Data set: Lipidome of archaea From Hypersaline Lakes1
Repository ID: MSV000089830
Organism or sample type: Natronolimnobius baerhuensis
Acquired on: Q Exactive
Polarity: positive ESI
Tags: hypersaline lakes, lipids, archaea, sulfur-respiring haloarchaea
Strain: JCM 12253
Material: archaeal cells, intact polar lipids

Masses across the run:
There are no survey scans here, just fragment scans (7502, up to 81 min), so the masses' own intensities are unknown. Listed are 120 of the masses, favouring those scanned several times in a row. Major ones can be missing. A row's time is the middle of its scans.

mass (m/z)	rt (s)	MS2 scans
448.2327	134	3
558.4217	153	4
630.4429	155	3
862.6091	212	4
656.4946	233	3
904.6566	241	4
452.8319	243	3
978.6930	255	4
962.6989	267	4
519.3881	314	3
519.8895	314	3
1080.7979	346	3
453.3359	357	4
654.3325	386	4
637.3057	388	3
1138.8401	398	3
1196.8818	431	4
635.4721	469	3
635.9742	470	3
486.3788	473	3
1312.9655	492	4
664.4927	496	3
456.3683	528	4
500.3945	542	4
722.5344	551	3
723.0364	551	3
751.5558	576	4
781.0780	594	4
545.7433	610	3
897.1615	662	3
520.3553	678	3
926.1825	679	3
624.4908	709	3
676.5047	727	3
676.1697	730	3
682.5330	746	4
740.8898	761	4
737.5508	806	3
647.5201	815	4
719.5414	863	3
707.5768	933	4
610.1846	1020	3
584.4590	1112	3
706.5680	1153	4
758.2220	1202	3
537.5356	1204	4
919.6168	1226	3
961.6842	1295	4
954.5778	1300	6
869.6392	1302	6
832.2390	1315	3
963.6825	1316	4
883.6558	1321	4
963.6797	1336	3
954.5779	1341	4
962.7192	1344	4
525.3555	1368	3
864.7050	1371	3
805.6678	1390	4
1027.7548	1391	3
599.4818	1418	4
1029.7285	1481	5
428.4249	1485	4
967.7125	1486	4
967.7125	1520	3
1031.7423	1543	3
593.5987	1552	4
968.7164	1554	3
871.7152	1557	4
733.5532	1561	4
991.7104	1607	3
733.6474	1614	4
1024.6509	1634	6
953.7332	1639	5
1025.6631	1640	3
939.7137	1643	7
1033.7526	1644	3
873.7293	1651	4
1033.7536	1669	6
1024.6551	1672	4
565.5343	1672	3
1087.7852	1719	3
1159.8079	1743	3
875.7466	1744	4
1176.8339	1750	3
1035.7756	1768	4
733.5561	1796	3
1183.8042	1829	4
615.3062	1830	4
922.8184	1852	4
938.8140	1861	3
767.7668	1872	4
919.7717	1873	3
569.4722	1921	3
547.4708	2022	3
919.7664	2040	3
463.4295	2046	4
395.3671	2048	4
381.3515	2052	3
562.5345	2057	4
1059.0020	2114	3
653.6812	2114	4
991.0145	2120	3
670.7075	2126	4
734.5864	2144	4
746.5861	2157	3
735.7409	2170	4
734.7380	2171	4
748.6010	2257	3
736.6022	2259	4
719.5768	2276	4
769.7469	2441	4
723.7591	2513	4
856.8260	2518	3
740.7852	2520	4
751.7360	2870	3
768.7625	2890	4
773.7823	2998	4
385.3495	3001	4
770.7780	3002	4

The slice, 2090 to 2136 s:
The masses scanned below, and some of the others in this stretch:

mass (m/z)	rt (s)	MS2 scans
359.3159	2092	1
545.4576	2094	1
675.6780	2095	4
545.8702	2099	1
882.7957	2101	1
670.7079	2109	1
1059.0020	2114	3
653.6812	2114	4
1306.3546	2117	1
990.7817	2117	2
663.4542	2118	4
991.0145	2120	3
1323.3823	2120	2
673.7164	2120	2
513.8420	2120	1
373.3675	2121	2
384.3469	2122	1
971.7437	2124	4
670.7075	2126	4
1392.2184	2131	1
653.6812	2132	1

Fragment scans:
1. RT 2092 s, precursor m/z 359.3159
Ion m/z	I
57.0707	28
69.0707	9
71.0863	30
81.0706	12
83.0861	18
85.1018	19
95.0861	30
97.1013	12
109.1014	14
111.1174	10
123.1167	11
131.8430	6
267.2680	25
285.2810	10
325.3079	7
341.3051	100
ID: Probably MG 18:0, C21H42O4, as [M+H]+. (p = 0.75).
Fragment ions:
- 57.0707 C4H9+
- 69.0707 C5H9+
- 71.0863 C5H11+
- 81.0706 C6H9+
- 83.0861 C6H11+
- 85.1018 C6H13+
- 95.0861 C7H11+
- 97.1013 C7H13+
- 109.1014 C8H13+
- 111.1174 C8H15+
- 123.1167 C9H15+
- 285.2810 C18H37O2+ (C3H6O2 lost)

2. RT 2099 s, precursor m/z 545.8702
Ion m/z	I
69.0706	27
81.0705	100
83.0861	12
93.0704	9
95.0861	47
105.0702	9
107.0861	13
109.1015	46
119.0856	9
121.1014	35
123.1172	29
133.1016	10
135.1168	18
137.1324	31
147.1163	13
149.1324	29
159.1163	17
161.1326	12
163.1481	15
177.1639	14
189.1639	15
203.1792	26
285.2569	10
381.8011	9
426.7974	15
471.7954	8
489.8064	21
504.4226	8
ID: Low-mass fragments fit 161.1326 C12H17+, 135.1168 C10H15+, 133.1016 C10H13+, 123.1172 C9H15+, 121.1014 C9H13+, 119.0856 C9H11+, 109.1015 C8H13+, 107.0861 C8H11+, 105.0702 C8H9+, 95.0861 C7H11+, 93.0704 C7H9+, 83.0861 C6H11+, 81.0705 C6H9+, 69.0706 C5H9+.

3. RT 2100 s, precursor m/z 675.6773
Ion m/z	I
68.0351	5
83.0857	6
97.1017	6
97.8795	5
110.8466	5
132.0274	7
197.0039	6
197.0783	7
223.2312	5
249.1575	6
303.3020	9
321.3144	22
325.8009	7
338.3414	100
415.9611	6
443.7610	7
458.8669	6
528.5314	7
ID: Possibly a dimer of the ion at 338.3414. Low-mass fragments fit 97.1017 C7H13+, 83.0857 C6H11+.

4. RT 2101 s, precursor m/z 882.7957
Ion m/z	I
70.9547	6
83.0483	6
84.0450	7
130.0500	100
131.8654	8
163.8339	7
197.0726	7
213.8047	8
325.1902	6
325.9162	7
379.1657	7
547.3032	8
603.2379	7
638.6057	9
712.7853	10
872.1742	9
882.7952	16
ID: Low-mass fragments fit 130.0500 C5H8NO3+, 84.0450 C4H6NO+.

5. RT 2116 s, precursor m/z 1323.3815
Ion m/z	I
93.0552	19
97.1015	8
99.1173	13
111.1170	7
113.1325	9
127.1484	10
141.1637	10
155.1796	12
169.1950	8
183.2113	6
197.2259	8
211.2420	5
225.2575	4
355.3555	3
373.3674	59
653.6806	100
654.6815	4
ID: The ion is C86H180NO6+. This ion alone may not settle the call.

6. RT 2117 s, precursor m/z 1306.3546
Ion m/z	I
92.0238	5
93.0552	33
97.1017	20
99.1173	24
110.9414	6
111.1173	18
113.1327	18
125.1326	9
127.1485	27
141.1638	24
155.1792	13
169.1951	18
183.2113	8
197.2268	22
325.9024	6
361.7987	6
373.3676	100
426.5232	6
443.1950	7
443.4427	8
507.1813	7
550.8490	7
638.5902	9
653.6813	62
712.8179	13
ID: Likely formula C43H88O3 ([2M+H]+, ion C86H177O6+). This ion alone may not settle the call. (p = 0.85).
Fragment ions:
- 93.0552 C3H9O3+
- 97.1017 C7H13+
- 99.1173 C7H15+
- 111.1173 C8H15+
- 113.1327 C8H17+
- 125.1326 C9H17+
- 127.1485 C9H19+
- 141.1638 C10H21+
- 155.1792 C11H23+
- 169.1951 C12H25+
- 183.2113 C13H27+
- 197.2268 C14H29+

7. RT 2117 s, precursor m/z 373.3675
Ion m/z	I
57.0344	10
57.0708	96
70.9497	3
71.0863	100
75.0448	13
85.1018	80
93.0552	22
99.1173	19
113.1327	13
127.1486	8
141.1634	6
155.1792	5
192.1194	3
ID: Likely formula C23H48O3 ([M+H]+, ion C23H49O3+). (p = 0.97).
Fragment ions:
- 57.0344 C3H5O+
- 57.0708 C4H9+
- 71.0863 C5H11+
- 75.0448 C3H7O2+
- 85.1018 C6H13+
- 93.0552 C3H9O3+
- 99.1173 C7H15+
- 113.1327 C8H17+
- 127.1486 C9H19+
- 141.1634 C10H21+
- 155.1792 C11H23+

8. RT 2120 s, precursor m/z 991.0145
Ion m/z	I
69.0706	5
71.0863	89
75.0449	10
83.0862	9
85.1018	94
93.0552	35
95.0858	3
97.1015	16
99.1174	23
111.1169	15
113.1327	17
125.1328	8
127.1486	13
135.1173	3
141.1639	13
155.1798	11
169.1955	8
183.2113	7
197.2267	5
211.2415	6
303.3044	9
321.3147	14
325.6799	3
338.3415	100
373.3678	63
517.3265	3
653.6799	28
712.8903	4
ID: Low-mass fragments fit 169.1955 C12H25+, 155.1798 C11H23+, 141.1639 C10H21+, 127.1486 C9H19+, 125.1328 C9H17+, 113.1327 C8H17+, 111.1169 C8H15+, 99.1174 C7H15+, 97.1015 C7H13+, 93.0552 C3H9O3+, 85.1018 C6H13+, 83.0862 C6H11+, 71.0863 C5H11+.

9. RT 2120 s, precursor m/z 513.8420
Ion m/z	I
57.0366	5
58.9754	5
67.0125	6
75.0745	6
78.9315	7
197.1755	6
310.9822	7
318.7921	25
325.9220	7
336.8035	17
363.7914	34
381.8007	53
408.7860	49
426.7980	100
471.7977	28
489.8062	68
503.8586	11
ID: Likely inorganic or metal-containing ion. (p = 0.80)

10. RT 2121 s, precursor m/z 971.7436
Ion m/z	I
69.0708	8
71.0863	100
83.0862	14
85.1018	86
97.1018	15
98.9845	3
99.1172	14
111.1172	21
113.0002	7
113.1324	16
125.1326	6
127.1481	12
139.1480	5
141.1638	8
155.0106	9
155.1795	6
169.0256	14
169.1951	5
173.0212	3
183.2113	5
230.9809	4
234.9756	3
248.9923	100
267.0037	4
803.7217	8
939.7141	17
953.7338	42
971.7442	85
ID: Low-mass fragments fit 169.0256 C6H5N2O4+, 155.1795 C11H23+, 127.1481 C9H19+, 125.1326 C9H17+, 113.1324 C8H17+, 111.1172 C8H15+, 99.1172 C7H15+, 97.1018 C7H13+, 85.1018 C6H13+, 83.0862 C6H11+, 71.0863 C5H11+.

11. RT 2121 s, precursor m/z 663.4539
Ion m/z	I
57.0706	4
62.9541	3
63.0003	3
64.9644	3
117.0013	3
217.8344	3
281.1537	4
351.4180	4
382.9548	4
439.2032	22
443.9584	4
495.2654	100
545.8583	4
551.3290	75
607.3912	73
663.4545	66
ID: Likely Tris(2,4-di-tert-butylphenyl)phosphate, CC(C)(C)c1ccc(OP(=O)(Oc2ccc(C(C)(C)C)cc2C(C)(C)C)Oc2ccc(C(C)(C)C)cc2C(C)(C)C)c(C(C)(C)C)c1 (C42H63O4P, [M+H]+).

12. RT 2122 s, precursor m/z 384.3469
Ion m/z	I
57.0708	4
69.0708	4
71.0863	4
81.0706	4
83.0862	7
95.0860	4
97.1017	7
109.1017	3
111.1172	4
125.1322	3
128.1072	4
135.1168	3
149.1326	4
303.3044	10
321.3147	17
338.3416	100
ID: The ion is C23H46NO3+.

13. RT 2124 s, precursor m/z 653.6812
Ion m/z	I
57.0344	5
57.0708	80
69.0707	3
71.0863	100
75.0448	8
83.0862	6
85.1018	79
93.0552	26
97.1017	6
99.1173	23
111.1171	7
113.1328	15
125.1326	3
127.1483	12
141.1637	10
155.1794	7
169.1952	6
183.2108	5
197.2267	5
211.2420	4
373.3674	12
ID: Comes out with scan 6, and the two masses fit one molecule, C43H88O3, as [2M+H]+ there and [M+H]+ here. Tentatively Archaeol, CC(C)CCCC(C)CCCC(C)CCCC(C)CCOCC(CO)OCCC(C)CCCC(C)CCCC(C)CCCC(C)C or a related isomer (C43H88O3, [M+H]+). (p = 0.52).
Fragment ions:
- 57.0344 C3H5O+
- 57.0708 C4H9+
- 71.0863 C5H11+
- 75.0448 C3H7O2+
- 83.0862 C6H11+
- 85.1018 C6H13+
- 93.0552 C3H9O3+
- 97.1017 C7H13+
- 99.1173 C7H15+
- 111.1171 C8H15+
- 113.1328 C8H17+
- 127.1483 C9H19+
- 141.1637 C10H21+
- 155.1794 C11H23+
- 169.1952 C12H25+
- 183.2108 C13H27+
- 197.2267 C14H29+
Possible structures for C43H88O3 [M+H]+ (probability):
- Archaeol, CC(C)CCCC(C)CCCC(C)CCCC(C)CCOCC(CO)OCCC(C)CCCC(C)CCCC(C)CCCC(C)C (0.38)
- 1,3-bis(3,7,11,15-tetramethylhexadecoxy)propan-2-ol, CC(C)CCCC(C)CCCC(C)CCCC(C)CCOCC(O)COCCC(C)CCCC(C)CCCC(C)CCCC(C)C (0.07)
- something else (0.55)

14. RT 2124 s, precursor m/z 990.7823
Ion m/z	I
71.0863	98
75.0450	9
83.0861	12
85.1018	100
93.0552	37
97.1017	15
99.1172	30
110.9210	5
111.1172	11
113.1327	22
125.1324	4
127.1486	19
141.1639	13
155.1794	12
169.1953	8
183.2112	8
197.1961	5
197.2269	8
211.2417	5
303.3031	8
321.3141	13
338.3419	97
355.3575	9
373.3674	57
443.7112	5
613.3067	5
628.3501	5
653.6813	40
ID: Low-mass fragments fit 169.1953 C12H25+, 141.1639 C10H21+, 127.1486 C9H19+, 113.1327 C8H17+, 111.1172 C8H15+, 99.1172 C7H15+, 97.1017 C7H13+, 93.0552 C3H9O3+, 85.1018 C6H13+, 83.0861 C6H11+, 71.0863 C5H11+.

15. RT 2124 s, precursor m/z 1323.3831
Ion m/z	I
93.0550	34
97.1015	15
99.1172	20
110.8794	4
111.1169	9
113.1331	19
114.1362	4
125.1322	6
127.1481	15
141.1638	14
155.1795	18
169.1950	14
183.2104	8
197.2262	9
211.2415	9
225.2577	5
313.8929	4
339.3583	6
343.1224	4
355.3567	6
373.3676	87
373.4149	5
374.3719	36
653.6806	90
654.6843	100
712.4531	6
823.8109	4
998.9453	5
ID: Elutes with scan 6, and the two masses fit one molecule, C43H88O3, as [2M+H]+ there and [2M+NH4]+ here. The ion is then C86H180NO6+.

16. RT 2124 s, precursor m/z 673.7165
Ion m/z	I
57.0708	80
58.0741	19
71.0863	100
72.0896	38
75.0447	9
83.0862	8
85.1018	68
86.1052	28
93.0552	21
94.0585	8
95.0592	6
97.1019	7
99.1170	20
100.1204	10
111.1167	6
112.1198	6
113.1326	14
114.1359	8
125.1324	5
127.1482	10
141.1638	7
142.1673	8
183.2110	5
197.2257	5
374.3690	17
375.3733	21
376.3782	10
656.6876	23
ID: Low-mass fragments fit 127.1482 C9H19+, 125.1324 C9H17+, 113.1326 C8H17+, 99.1170 C7H15+, 97.1019 C7H13+, 93.0552 C3H9O3+, 85.1018 C6H13+, 83.0862 C6H11+, 75.0447 C3H7O2+, 71.0863 C5H11+.

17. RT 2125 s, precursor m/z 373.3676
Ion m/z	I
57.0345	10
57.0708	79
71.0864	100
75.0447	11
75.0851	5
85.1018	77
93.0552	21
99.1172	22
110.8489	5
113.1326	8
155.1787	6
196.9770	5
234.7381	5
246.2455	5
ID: Likely formula C23H48O3 ([M+H]+, ion C23H49O3+). (p = 0.97).
Fragment ions:
- 57.0345 C3H5O+
- 57.0708 C4H9+
- 71.0864 C5H11+
- 75.0447 C3H7O2+
- 85.1018 C6H13+
- 93.0552 C3H9O3+
- 99.1172 C7H15+
- 113.1326 C8H17+

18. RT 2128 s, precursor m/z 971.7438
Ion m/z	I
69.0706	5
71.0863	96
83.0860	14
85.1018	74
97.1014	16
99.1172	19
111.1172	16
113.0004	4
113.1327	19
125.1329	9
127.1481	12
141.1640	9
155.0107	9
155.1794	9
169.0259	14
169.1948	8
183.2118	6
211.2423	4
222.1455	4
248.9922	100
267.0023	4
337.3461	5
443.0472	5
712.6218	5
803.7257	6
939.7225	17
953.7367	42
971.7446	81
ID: Precursor loses H2O to 953.7367, CH4O to 939.7225. Low-mass fragments fit 141.1640 C10H21+, 127.1481 C9H19+, 125.1329 C9H17+, 113.1327 C8H17+, 111.1172 C8H15+, 99.1172 C7H15+, 97.1014 C7H13+, 85.1018 C6H13+, 83.0860 C6H11+, 71.0863 C5H11+, 69.0706 C5H9+.

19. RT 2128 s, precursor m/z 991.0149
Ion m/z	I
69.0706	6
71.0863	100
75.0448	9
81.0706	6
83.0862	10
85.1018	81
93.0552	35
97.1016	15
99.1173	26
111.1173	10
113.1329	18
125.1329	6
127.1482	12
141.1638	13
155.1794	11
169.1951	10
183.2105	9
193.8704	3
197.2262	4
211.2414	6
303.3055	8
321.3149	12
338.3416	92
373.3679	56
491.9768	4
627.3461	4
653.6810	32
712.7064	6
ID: Low-mass fragments fit 127.1482 C9H19+, 125.1329 C9H17+, 113.1329 C8H17+, 111.1173 C8H15+, 99.1173 C7H15+, 97.1016 C7H13+, 93.0552 C3H9O3+, 85.1018 C6H13+, 83.0862 C6H11+, 81.0706 C6H9+, 75.0448 C3H7O2+, 71.0863 C5H11+, 69.0706 C5H9+.

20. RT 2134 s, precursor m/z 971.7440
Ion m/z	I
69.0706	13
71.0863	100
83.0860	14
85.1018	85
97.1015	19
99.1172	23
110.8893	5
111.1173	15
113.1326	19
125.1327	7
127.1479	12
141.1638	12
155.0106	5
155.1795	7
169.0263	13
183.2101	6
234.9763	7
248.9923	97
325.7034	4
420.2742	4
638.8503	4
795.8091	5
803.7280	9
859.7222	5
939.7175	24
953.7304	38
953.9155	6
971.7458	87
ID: Low-mass fragments fit 125.1327 C9H17+, 113.1326 C8H17+, 111.1173 C8H15+, 99.1172 C7H15+, 97.1015 C7H13+, 85.1018 C6H13+, 83.0860 C6H11+, 71.0863 C5H11+, 69.0706 C5H9+.

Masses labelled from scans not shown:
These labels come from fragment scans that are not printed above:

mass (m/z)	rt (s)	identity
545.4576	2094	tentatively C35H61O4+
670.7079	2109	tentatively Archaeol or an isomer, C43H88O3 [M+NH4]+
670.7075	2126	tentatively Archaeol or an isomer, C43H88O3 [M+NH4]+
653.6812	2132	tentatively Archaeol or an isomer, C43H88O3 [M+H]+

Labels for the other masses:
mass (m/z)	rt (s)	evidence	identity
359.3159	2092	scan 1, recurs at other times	likely MG 18:0, C21H42O4 [M+H]+ (perhaps background, or a peak's tail)
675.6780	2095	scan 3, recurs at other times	unknown (perhaps background, or a peak's tail)
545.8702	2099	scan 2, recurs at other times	unknown (perhaps background, or a peak's tail)
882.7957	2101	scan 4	unknown
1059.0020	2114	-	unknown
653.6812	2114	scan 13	tentatively Archaeol or an isomer, C43H88O3 [M+H]+
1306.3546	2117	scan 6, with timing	probably [2M+H]+ of the molecule that gives 653.6812 (tentatively Archaeol or an isomer)
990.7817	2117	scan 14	unknown
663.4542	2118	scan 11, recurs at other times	likely Tris(2,4-di-tert-butylphenyl)phosphate, C42H63O4P [M+H]+, usually a lab contaminant (perhaps background, or a peak's tail)
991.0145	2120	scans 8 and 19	unknown
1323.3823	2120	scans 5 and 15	probably C86H180NO6+
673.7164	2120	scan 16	unknown
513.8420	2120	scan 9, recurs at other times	probably an inorganic or metal-containing ion (perhaps background, or a peak's tail)
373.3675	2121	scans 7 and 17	probably C23H48O3 [M+H]+
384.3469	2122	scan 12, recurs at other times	probably C23H46NO3+ (perhaps background, or a peak's tail)
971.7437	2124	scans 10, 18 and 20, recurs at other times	unknown (perhaps background, or a peak's tail)
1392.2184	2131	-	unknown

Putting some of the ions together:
- At 2114 s, 2 masses probably come from one molecule, tentatively Archaeol or an isomer (C43H88O3): 653.6812 [M+H]+ and 1306.3546 [2M+H]+.